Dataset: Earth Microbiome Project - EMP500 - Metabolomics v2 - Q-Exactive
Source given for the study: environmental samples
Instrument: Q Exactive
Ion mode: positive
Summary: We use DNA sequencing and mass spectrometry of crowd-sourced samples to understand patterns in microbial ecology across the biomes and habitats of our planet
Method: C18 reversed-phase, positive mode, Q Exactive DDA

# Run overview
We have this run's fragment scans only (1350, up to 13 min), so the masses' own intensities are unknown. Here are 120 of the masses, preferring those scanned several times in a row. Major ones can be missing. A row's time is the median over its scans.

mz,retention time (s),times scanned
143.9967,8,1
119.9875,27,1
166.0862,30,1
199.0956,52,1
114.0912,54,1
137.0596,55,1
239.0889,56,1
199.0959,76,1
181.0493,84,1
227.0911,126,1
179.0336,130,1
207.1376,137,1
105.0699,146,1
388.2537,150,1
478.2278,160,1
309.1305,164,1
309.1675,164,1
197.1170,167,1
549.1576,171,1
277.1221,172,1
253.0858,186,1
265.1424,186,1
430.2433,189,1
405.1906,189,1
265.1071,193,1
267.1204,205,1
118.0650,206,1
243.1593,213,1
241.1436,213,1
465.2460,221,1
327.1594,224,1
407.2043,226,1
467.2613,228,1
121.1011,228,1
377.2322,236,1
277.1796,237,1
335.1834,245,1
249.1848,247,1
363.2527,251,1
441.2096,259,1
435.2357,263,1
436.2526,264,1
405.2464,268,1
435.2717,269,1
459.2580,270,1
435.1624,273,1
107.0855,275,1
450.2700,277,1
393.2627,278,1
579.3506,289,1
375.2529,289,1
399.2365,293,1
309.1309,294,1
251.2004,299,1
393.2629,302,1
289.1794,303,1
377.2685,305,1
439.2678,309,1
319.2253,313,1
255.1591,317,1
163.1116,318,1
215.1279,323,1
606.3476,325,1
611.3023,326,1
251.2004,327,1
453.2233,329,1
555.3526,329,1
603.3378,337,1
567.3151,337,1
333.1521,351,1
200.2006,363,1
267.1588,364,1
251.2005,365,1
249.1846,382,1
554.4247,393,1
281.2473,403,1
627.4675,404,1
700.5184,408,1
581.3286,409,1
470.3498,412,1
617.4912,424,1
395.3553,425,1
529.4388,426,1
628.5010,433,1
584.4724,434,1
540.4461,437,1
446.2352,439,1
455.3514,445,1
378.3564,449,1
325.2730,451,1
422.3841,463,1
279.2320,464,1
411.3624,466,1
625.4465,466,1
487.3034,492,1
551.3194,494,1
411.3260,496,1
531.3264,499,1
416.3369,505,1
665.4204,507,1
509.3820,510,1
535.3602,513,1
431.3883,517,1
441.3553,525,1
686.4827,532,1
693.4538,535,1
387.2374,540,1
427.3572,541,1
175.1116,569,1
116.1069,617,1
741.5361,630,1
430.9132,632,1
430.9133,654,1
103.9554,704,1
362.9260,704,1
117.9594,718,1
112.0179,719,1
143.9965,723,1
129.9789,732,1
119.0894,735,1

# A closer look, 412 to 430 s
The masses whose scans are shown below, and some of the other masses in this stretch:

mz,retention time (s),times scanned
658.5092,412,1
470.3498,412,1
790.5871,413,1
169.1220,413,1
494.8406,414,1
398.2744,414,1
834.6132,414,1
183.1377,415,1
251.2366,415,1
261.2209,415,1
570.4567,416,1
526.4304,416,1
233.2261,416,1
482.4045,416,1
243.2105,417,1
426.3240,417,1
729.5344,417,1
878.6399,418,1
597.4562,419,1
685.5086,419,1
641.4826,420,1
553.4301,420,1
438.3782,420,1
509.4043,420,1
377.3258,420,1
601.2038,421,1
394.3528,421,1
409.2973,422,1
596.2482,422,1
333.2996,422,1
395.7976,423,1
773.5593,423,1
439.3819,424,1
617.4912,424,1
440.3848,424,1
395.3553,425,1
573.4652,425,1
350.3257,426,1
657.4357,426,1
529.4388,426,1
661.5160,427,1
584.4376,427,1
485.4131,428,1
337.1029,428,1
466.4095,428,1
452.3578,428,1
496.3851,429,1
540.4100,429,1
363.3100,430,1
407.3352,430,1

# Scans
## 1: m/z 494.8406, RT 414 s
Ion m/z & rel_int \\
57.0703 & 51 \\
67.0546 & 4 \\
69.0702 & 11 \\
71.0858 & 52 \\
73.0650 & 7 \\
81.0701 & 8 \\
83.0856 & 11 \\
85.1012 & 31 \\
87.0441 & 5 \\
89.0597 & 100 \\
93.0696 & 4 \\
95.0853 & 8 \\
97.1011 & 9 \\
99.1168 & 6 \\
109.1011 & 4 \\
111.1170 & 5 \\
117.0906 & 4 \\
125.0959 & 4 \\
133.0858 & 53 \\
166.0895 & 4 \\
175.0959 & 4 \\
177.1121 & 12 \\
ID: By mass alone: 133.0858 C6H13O3+, 111.1170 C8H15+, 99.1168 C7H15+, 97.1011 C7H13+, 95.0853 C7H11+, 89.0597 C4H9O2+, 85.1012 C6H13+, 83.0856 C6H11+, 81.0701 C6H9+, 73.0650 C4H9O+, 71.0858 C5H11+, 69.0702 C5H9+, 57.0703 C4H9+.

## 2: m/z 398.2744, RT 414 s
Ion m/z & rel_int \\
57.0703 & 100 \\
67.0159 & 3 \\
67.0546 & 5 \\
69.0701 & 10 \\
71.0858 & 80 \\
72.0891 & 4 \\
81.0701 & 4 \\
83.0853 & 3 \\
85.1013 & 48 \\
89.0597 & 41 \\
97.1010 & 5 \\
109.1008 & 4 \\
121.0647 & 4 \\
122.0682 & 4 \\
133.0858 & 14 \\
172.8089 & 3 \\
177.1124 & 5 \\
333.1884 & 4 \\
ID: Tentatively the lipid LPA O-16:0 (C19H41O6P, [M+H]+). What was isolated is the M+1 isotope of that ion.

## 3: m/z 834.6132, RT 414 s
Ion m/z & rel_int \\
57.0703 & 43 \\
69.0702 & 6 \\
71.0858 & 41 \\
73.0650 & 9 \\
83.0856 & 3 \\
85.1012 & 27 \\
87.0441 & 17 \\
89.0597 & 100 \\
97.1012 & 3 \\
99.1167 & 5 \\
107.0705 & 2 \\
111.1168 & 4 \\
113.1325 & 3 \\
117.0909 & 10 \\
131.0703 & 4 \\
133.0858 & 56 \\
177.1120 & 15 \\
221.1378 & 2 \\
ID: Likely formula C41H84O15 ([M+NH4]+, ion C41H88NO15+). Class: Organooxygen compounds.
Annotated peaks: 57.0703 C4H9+; 69.0702 C5H9+; 71.0858 C5H11+; 73.0650 C4H9O+; 85.1012 C6H13+; 87.0441 C4H7O2+; 89.0597 C4H9O2+; 99.1167 C7H15+; 111.1168 C8H15+; 117.0909 C6H13O2+; 133.0858 C6H13O3+; 177.1120 C8H17O4+
Ranked candidates for C41H84O15 [M+NH4]+: CCCCCCCCCCCCCOCCOCCOCCOCCOCCOCCOCCOCCOCCOCCOCCOCCOCCOCCO: 0.28; CC(C)CCCCCCCCCCOCCOCCOCCOCCOCCOCCOCCOCCOCCOCCOCCOCCOCCOCCO: 0.06; other: 0.66

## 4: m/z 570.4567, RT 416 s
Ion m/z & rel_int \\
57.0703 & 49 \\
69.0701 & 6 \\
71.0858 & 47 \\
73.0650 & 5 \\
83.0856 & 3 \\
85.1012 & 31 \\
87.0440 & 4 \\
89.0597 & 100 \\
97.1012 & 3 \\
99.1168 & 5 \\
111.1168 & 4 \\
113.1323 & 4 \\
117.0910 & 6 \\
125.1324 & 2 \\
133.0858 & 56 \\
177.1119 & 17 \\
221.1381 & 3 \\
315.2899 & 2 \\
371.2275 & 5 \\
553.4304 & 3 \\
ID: Tentatively CCCCCCCCCCCCCOCCOCCOCCOCCOCCOCCOCCOCCO or a related isomer (C29H60O9, [M+NH4]+). Class: Organooxygen compounds.
Annotated peaks: 57.0703 C4H9+; 69.0701 C5H9+; 71.0858 C5H11+; 73.0650 C4H9O+; 85.1012 C6H13+; 87.0440 C4H7O2+; 89.0597 C4H9O2+; 99.1168 C7H15+; 117.0910 C6H13O2+; 133.0858 C6H13O3+; 177.1119 C8H17O4+; 371.2275 C16H35O9+
Ranked candidates for C29H60O9 [M+NH4]+: CCCCCCCCCCCCCOCCOCCOCCOCCOCCOCCOCCOCCO: 0.41; CC(C)CCCCCCCCCCOCCOCCOCCOCCOCCOCCOCCOCCO: 0.10; other: 0.49

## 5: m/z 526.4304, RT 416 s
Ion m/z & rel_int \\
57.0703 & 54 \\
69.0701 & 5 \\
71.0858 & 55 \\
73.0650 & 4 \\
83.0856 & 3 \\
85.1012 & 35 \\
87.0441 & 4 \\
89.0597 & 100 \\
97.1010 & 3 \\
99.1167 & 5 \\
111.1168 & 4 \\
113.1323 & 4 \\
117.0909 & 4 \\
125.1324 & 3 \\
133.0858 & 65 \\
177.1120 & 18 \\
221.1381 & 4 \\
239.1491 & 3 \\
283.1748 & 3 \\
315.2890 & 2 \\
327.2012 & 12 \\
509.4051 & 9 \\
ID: Tentatively CCCCCCCCCCCCCOCCOCCOCCOCCOCCOCCOCCO or a related isomer (C27H56O8, [M+NH4]+). Class: Organooxygen compounds.
Annotated peaks: 57.0703 C4H9+; 69.0701 C5H9+; 71.0858 C5H11+; 73.0650 C4H9O+; 85.1012 C6H13+; 99.1167 C7H15+; 113.1323 C8H17+; 327.2012 C14H31O8+; 509.4051 C27H57O8+ (loss of NH3)

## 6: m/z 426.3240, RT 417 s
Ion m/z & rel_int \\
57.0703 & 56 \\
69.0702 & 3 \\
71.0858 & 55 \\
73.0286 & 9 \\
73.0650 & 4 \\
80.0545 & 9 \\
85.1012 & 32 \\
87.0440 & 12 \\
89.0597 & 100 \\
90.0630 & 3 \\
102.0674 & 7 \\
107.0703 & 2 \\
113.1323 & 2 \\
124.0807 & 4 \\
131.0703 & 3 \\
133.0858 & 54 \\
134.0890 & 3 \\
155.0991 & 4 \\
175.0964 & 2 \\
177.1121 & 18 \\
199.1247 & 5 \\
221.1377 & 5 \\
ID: By mass alone: 133.0858 C6H13O3+, 89.0597 C4H9O2+, 87.0440 C4H7O2+, 85.1012 C6H13+, 73.0286 C3H5O2+, 71.0858 C5H11+, 57.0703 C4H9+.

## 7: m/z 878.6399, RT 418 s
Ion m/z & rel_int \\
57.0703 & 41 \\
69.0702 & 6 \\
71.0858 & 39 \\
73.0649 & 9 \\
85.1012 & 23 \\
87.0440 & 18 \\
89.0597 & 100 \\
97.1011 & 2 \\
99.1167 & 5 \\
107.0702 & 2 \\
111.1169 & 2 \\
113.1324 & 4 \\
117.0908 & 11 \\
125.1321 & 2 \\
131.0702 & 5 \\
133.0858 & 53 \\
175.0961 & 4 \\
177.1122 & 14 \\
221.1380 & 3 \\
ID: Tentatively CCCCCCCCCCCCCOCCOCCOCCOCCOCCOCCOCCOCCOCCOCCOCCOCCOCCOCCOCCO or a related isomer (C43H88O16, [M+NH4]+). Class: Organooxygen compounds.
Annotated peaks: 57.0703 C4H9+; 69.0702 C5H9+; 71.0858 C5H11+; 73.0649 C4H9O+; 85.1012 C6H13+; 87.0440 C4H7O2+; 89.0597 C4H9O2+; 99.1167 C7H15+; 117.0908 C6H13O2+; 131.0702 C6H11O3+; 133.0858 C6H13O3+; 177.1122 C8H17O4+
Ranked candidates for C43H88O16 [M+NH4]+: CCCCCCCCCCCCCOCCOCCOCCOCCOCCOCCOCCOCCOCCOCCOCCOCCOCCOCCOCCO: 0.28; CC(C)CCCCCCCCCCOCCOCCOCCOCCOCCOCCOCCOCCOCCOCCOCCOCCOCCOCCOCCO: 0.07; other: 0.65

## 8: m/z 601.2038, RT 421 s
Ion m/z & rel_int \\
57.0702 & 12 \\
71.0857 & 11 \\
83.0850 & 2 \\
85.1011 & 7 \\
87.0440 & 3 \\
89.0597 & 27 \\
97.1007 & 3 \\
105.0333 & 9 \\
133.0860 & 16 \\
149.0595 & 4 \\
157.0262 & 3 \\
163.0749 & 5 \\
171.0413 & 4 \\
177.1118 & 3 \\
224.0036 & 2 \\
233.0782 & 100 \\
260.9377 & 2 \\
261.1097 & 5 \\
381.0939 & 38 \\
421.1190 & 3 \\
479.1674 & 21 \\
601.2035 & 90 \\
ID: Likely formula C32H34O10 ([M+Na]+, ion C32H34NaO10+). This ion alone may not settle the call.
Annotated peaks: 57.0702 C4H9+; 71.0857 C5H11+; 85.1011 C6H13+; 89.0597 C4H9O2+; 105.0333 C7H5O+; 133.0860 C6H13O3+; 149.0595 C9H9O2+; 163.0749 C10H11O2+; 233.0782 C11H14NaO4+; 261.1097 C13H18NaO4+; 381.0939 C19H18NaO7+; 479.1674 C25H28NaO8+; 601.2035 C32H34NaO10+ precursor

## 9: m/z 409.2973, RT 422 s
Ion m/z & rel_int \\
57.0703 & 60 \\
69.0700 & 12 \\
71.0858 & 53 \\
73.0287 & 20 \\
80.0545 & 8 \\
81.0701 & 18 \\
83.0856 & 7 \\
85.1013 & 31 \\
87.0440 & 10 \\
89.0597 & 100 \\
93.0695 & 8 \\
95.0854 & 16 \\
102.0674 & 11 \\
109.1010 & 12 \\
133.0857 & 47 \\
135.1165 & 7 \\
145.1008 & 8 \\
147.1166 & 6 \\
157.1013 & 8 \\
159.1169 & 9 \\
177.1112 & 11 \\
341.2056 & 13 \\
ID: By mass alone: 159.1169 C12H15+, 157.1013 C12H13+, 147.1166 C11H15+, 145.1008 C11H13+, 135.1165 C10H15+, 133.0857 C6H13O3+, 109.1010 C8H13+, 95.0854 C7H11+, 93.0695 C7H9+, 89.0597 C4H9O2+, 87.0440 C4H7O2+, 85.1013 C6H13+, 83.0856 C6H11+, 81.0701 C6H9+, 73.0287 C3H5O2+, 71.0858 C5H11+, 69.0700 C5H9+, 57.0703 C4H9+.

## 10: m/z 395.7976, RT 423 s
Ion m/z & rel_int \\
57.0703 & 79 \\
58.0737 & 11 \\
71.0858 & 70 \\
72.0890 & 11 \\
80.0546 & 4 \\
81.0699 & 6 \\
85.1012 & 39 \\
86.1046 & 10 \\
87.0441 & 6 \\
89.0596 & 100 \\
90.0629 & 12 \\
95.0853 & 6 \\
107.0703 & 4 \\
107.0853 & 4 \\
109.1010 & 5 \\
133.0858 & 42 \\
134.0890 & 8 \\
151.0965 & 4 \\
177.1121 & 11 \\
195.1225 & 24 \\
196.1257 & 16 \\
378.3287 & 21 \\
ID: By mass alone: 133.0858 C6H13O3+, 95.0853 C7H11+, 89.0596 C4H9O2+, 87.0441 C4H7O2+, 85.1012 C6H13+, 81.0699 C6H9+, 71.0858 C5H11+, 57.0703 C4H9+.

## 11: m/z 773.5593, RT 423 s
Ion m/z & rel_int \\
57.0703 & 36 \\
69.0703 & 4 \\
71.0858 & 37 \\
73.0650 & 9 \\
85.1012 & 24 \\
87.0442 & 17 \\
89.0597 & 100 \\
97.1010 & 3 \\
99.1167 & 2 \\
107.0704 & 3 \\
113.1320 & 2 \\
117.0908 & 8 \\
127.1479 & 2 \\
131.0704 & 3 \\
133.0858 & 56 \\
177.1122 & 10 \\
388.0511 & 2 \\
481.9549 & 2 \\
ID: Best ion formula, uncertain: C39H81O14+. Class: Organooxygen compounds.
Annotated peaks: 57.0703 C4H9+; 69.0703 C5H9+; 71.0858 C5H11+; 73.0650 C4H9O+; 85.1012 C6H13+; 87.0442 C4H7O2+; 89.0597 C4H9O2+; 117.0908 C6H13O2+; 133.0858 C6H13O3+; 177.1122 C8H17O4+

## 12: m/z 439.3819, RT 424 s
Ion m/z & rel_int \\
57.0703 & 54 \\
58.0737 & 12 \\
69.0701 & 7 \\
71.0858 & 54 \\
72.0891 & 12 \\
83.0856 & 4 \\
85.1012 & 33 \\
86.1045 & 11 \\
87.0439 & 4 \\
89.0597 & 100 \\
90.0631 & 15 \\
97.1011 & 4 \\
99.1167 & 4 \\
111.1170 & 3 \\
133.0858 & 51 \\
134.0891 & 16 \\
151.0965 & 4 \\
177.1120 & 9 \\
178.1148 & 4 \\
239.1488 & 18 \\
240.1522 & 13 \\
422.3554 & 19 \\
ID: Likely formula C23H48O6 ([M+NH4]+, ion C23H52NO6+). Class: Organooxygen compounds. What was isolated is the M+1 isotope of that ion.

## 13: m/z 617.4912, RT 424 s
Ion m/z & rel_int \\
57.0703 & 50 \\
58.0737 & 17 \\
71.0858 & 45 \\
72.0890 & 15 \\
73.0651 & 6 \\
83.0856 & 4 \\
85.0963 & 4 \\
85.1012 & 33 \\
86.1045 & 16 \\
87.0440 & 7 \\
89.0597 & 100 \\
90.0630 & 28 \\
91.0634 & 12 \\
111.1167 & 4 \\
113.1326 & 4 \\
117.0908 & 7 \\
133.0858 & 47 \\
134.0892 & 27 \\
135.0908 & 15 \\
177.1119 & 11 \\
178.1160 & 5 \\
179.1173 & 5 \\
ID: By mass alone: 133.0858 C6H13O3+, 117.0908 C6H13O2+, 89.0597 C4H9O2+, 87.0440 C4H7O2+, 85.1012 C6H13+, 73.0651 C4H9O+, 71.0858 C5H11+, 57.0703 C4H9+.

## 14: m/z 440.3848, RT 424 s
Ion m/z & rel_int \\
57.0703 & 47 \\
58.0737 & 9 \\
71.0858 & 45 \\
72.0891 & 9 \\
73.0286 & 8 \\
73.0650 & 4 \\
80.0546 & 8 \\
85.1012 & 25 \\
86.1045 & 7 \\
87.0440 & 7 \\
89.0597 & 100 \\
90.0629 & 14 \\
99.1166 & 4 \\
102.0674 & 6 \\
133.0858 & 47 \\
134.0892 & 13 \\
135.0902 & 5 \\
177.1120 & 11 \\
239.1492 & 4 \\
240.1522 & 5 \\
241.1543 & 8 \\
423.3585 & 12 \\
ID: Best ion formula, uncertain: C23H52NO6+. What was isolated is the M+2 isotope of that ion.

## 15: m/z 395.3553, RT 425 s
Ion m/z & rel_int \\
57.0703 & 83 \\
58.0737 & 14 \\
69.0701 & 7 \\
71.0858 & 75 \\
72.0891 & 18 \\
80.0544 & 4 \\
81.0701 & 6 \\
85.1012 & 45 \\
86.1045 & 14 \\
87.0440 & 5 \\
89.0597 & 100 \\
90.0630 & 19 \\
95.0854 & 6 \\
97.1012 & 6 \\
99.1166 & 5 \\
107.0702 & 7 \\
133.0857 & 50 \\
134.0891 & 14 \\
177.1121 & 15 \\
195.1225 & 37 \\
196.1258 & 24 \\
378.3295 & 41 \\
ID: Neutral losses: NH3 to 378.3295. By mass alone: 133.0857 C6H13O3+, 107.0702 C4H11O3+, 99.1166 C7H15+, 97.1012 C7H13+, 95.0854 C7H11+, 89.0597 C4H9O2+, 87.0440 C4H7O2+, 85.1012 C6H13+, 81.0701 C6H9+, 71.0858 C5H11+, 69.0701 C5H9+, 57.0703 C4H9+.

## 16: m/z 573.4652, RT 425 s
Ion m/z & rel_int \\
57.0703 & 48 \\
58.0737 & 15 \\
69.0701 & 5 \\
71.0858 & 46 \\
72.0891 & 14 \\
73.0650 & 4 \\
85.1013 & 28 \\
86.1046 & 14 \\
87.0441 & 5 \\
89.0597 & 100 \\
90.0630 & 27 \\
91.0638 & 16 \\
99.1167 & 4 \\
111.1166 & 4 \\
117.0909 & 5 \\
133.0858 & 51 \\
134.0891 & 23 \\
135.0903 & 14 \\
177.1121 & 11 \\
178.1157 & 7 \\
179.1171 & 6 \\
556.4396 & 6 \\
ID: By mass alone: 133.0858 C6H13O3+, 89.0597 C4H9O2+, 87.0441 C4H7O2+, 85.1013 C6H13+, 71.0858 C5H11+, 69.0701 C5H9+, 57.0703 C4H9+.

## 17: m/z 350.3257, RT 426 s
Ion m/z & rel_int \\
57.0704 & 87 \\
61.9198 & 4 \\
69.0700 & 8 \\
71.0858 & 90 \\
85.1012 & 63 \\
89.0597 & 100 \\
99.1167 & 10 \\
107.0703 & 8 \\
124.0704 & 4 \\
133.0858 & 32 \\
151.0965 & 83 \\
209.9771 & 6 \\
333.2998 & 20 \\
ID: Tentatively 2-[2-(2-tridecoxyethoxy)ethoxy]ethanol, CCCCCCCCCCCCCOCCOCCOCCO or a related isomer (C19H40O4, [M+NH4]+).
Annotated peaks: 57.0704 C4H9+; 69.0700 C5H9+; 71.0858 C5H11+; 85.1012 C6H13+; 99.1167 C7H15+; 107.0703 C4H11O3+; 151.0965 C6H15O4+; 333.2998 C19H41O4+ (loss of NH3)

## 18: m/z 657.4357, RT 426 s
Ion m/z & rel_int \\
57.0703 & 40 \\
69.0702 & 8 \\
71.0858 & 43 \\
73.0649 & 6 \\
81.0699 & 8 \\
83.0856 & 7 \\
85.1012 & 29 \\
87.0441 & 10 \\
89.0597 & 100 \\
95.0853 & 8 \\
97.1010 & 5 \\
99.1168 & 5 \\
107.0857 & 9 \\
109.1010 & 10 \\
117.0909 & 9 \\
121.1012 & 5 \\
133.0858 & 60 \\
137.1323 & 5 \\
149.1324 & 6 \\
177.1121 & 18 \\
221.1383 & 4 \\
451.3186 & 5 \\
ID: Best ion formula, uncertain: C39H61O8+. This spectrum alone may not be enough to confirm it.
Annotated peaks: 57.0703 C4H9+; 69.0702 C5H9+; 71.0858 C5H11+; 73.0649 C4H9O+; 81.0699 C6H9+; 83.0856 C6H11+; 85.1012 C6H13+; 87.0441 C4H7O2+; 95.0853 C7H11+; 97.1010 C7H13+; 99.1168 C7H15+; 107.0857 C8H11+; 109.1010 C8H13+; 117.0909 C6H13O2+; 137.1323 C10H17+; 149.1324 C11H17+
Ranked candidates for C39H60O8 [M+H]+: CC(C)(C)c1cc(CCC(=O)OCC(CO)(CO)COC(=O)CCc2cc(C(C)(C)C)c(O)c(C(C)(C)C)c2)cc(C(C)(C)C)c1O: 0.31; other: 0.69

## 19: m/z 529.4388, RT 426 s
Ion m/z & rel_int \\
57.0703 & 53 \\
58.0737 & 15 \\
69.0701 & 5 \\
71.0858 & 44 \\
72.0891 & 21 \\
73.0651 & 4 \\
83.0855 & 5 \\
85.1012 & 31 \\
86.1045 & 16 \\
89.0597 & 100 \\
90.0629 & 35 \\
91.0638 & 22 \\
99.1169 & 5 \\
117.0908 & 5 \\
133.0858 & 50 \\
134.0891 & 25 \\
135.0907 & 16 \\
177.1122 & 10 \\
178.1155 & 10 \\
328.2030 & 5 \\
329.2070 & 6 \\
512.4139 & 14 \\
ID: By mass alone: 133.0858 C6H13O3+, 117.0908 C6H13O2+, 89.0597 C4H9O2+, 85.1012 C6H13+, 83.0855 C6H11+, 71.0858 C5H11+, 69.0701 C5H9+, 57.0703 C4H9+.

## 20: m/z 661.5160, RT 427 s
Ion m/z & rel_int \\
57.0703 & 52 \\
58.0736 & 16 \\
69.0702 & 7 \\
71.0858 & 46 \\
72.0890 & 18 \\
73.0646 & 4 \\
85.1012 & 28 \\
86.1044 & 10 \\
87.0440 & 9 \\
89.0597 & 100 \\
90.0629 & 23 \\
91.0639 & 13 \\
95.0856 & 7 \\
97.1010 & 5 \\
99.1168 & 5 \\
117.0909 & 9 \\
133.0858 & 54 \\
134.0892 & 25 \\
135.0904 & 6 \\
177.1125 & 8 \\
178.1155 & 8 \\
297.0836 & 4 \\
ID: By mass alone: 133.0858 C6H13O3+, 117.0909 C6H13O2+, 99.1168 C7H15+, 97.1010 C7H13+, 95.0856 C7H11+, 89.0597 C4H9O2+, 87.0440 C4H7O2+, 85.1012 C6H13+, 71.0858 C5H11+, 69.0702 C5H9+, 57.0703 C4H9+.

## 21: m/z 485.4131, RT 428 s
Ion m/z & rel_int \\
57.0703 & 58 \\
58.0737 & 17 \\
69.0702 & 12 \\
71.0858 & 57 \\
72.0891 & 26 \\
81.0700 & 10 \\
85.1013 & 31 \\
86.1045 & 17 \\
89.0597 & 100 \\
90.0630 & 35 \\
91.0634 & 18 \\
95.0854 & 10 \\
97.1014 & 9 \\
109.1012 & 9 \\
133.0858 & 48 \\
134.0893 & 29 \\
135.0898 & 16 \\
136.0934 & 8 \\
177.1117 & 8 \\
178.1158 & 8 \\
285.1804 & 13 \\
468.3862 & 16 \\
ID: Neutral losses: NH3 to 468.3862. By mass alone: 133.0858 C6H13O3+, 109.1012 C8H13+, 97.1014 C7H13+, 95.0854 C7H11+, 89.0597 C4H9O2+, 85.1013 C6H13+, 81.0700 C6H9+, 71.0858 C5H11+, 69.0702 C5H9+, 57.0703 C4H9+.

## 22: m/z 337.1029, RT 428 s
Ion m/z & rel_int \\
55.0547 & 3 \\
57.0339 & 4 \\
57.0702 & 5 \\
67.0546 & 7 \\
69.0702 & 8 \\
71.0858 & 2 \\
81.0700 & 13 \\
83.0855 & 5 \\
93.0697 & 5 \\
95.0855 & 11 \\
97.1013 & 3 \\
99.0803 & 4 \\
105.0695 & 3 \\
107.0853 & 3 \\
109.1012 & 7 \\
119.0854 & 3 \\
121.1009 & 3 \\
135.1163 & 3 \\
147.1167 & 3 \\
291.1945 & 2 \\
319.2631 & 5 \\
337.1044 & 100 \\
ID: Likely formula C18H18O5 ([M+Na]+, ion C18H18NaO5+).
Annotated peaks: 55.0547 C4H7+; 57.0339 C3H5O+; 57.0702 C4H9+; 67.0546 C5H7+; 69.0702 C5H9+; 71.0858 C5H11+; 81.0700 C6H9+; 83.0855 C6H11+; 93.0697 C7H9+; 95.0855 C7H11+; 97.1013 C7H13+; 99.0803 C6H11O+; 105.0695 C8H9+; 107.0853 C8H11+; 109.1012 C8H13+; 119.0854 C9H11+; 135.1163 C10H15+; 147.1167 C11H15+; 337.1044 C18H18NaO5+ precursor

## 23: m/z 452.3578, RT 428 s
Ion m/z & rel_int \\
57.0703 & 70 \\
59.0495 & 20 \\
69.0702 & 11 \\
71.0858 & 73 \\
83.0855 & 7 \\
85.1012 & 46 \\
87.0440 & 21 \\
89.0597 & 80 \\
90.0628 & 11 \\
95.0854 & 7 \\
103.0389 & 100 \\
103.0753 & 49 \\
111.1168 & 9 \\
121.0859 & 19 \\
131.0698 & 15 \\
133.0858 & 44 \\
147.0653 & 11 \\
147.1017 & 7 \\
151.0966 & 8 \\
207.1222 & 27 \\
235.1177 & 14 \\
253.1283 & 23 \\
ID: Likely formula C23H46O7 ([M+NH4]+, ion C23H50NO7+). Class: Carboxylic acids and derivatives.
Annotated peaks: 57.0703 C4H9+; 59.0495 C3H7O+; 69.0702 C5H9+; 71.0858 C5H11+; 83.0855 C6H11+; 85.1012 C6H13+; 87.0440 C4H7O2+; 89.0597 C4H9O2+; 95.0854 C7H11+; 103.0389 C4H7O3+; 103.0753 C5H11O2+; 111.1168 C8H15+; 131.0698 C6H11O3+; 133.0858 C6H13O3+; 147.0653 C6H11O4+; 147.1017 C7H15O3+; 151.0966 C6H15O4+; 207.1222 C9H19O5+; 235.1177 C10H19O6+; 253.1283 C10H21O7+

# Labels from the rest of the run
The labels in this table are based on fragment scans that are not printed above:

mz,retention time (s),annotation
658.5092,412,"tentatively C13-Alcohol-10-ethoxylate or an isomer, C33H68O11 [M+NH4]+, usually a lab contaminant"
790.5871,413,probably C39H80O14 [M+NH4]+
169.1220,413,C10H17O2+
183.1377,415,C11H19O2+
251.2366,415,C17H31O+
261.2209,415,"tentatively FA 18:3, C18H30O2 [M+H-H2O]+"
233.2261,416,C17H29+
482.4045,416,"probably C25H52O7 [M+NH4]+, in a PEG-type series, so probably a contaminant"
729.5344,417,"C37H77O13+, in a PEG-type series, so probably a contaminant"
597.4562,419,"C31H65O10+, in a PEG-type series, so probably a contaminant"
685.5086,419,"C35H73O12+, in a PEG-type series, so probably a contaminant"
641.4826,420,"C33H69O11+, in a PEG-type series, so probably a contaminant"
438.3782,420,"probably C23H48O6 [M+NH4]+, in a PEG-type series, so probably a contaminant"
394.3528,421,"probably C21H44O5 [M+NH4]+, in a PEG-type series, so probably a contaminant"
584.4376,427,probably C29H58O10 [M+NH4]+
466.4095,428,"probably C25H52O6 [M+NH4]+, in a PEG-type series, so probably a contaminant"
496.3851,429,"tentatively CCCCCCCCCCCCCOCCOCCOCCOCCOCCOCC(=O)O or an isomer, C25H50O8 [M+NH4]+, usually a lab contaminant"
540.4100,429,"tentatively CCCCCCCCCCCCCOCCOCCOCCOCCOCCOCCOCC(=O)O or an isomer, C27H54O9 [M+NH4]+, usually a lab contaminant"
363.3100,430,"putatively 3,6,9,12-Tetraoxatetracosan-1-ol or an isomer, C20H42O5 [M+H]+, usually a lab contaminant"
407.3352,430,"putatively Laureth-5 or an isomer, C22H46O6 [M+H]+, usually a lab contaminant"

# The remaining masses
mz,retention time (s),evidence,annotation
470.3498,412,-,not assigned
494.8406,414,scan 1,not assigned
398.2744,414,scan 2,perhaps an isotope peak of C19H42O6P+
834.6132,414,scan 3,probably C41H84O15 [M+NH4]+
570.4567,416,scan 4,"tentatively CCCCCCCCCCCCCOCCOCCOCCOCCOCCOCCOCCOCCO or an isomer, C29H60O9 [M+NH4]+, usually a lab contaminant"
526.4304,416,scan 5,"tentatively CCCCCCCCCCCCCOCCOCCOCCOCCOCCOCCOCCO or an isomer, C27H56O8 [M+NH4]+, usually a lab contaminant"
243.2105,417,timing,probably [M+H-2H2O]+ of the molecule that gives 261.2209 (tentatively FA 18:3)
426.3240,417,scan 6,not assigned
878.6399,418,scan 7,"tentatively CCCCCCCCCCCCCOCCOCCOCCOCCOCCOCCOCCOCCOCCOCCOCCOCCOCCOCCOCCO or an isomer, C43H88O16 [M+NH4]+, usually a lab contaminant"
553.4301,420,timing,"probably [M+H]+ of the molecule that gives 570.4567 (tentatively CCCCCCCCCCCCCOCCOCCOCCOCCOCCOCCOCCOCCO or an isomer), usually a lab contaminant"
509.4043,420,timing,"probably [M+H]+ of the molecule that gives 526.4304 (tentatively CCCCCCCCCCCCCOCCOCCOCCOCCOCCOCCOCCO or an isomer), usually a lab contaminant"
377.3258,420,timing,"probably [M+H]+ of the molecule that gives 394.3528 (C21H44O5), in a PEG-type series, so probably a contaminant"
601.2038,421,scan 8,probably C32H34O10 [M+Na]+
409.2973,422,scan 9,not assigned
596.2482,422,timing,probably [M+NH4]+ of the molecule that gives 601.2038 (C32H34O10)
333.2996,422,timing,"probably [M+H]+ of the molecule that gives 350.3257 (tentatively 2-[2-(2-tridecoxyethoxy)ethoxy]ethanol or an isomer), usually a lab contaminant"
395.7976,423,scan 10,not assigned
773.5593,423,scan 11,"tentatively C39H81O14+, in a PEG-type series, so probably a contaminant"
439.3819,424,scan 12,perhaps an isotope peak of C23H52NO6+
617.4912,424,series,"probably an ethoxylated polymer, one of a series 44.026 Da apart in neutral mass"
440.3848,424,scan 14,perhaps an isotope peak of C23H52NO6+
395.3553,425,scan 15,not assigned
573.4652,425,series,"probably an ethoxylated polymer, one of a series 44.026 Da apart in neutral mass"
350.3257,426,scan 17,"tentatively 2-[2-(2-tridecoxyethoxy)ethoxy]ethanol or an isomer, C19H40O4 [M+NH4]+, usually a lab contaminant"
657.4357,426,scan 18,tentatively C39H61O8+
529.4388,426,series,"probably an ethoxylated polymer, one of a series 44.026 Da apart in neutral mass"
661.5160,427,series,"probably an ethoxylated polymer, one of a series 44.026 Da apart in neutral mass"
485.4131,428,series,"probably an ethoxylated polymer, one of a series 44.026 Da apart in neutral mass"
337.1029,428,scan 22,probably C18H18O5 [M+Na]+
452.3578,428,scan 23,probably C23H46O7 [M+NH4]+

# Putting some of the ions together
- At 415 s, 2 masses probably come from one molecule, tentatively FA 18:3 (C18H30O2): 261.2209 [M+H-H2O]+ and 243.2105 [M+H-2H2O]+.
- At 416 s, 2 masses probably come from one molecule, tentatively CCCCCCCCCCCCCOCCOCCOCCOCCOCCOCCOCCOCCO or an isomer (C29H60O9), usually a lab contaminant: 570.4567 [M+NH4]+ and 553.4301 [M+H]+.
- At 416 s, 2 masses probably come from one molecule, tentatively CCCCCCCCCCCCCOCCOCCOCCOCCOCCOCCOCCO or an isomer (C27H56O8), usually a lab contaminant: 526.4304 [M+NH4]+ and 509.4043 [M+H]+.
- At 421 s, 2 masses probably come from one molecule, C32H34O10: 601.2038 [M+Na]+ and 596.2482 [M+NH4]+.
- At 421 s, 2 masses probably come from one molecule, C21H44O5, in a PEG-type series, so probably a contaminant: 394.3528 [M+NH4]+ and 377.3258 [M+H]+.
- At 426 s, 2 masses probably come from one molecule, tentatively 2-[2-(2-tridecoxyethoxy)ethoxy]ethanol or an isomer (C19H40O4), usually a lab contaminant: 350.3257 [M+NH4]+ and 333.2996 [M+H]+.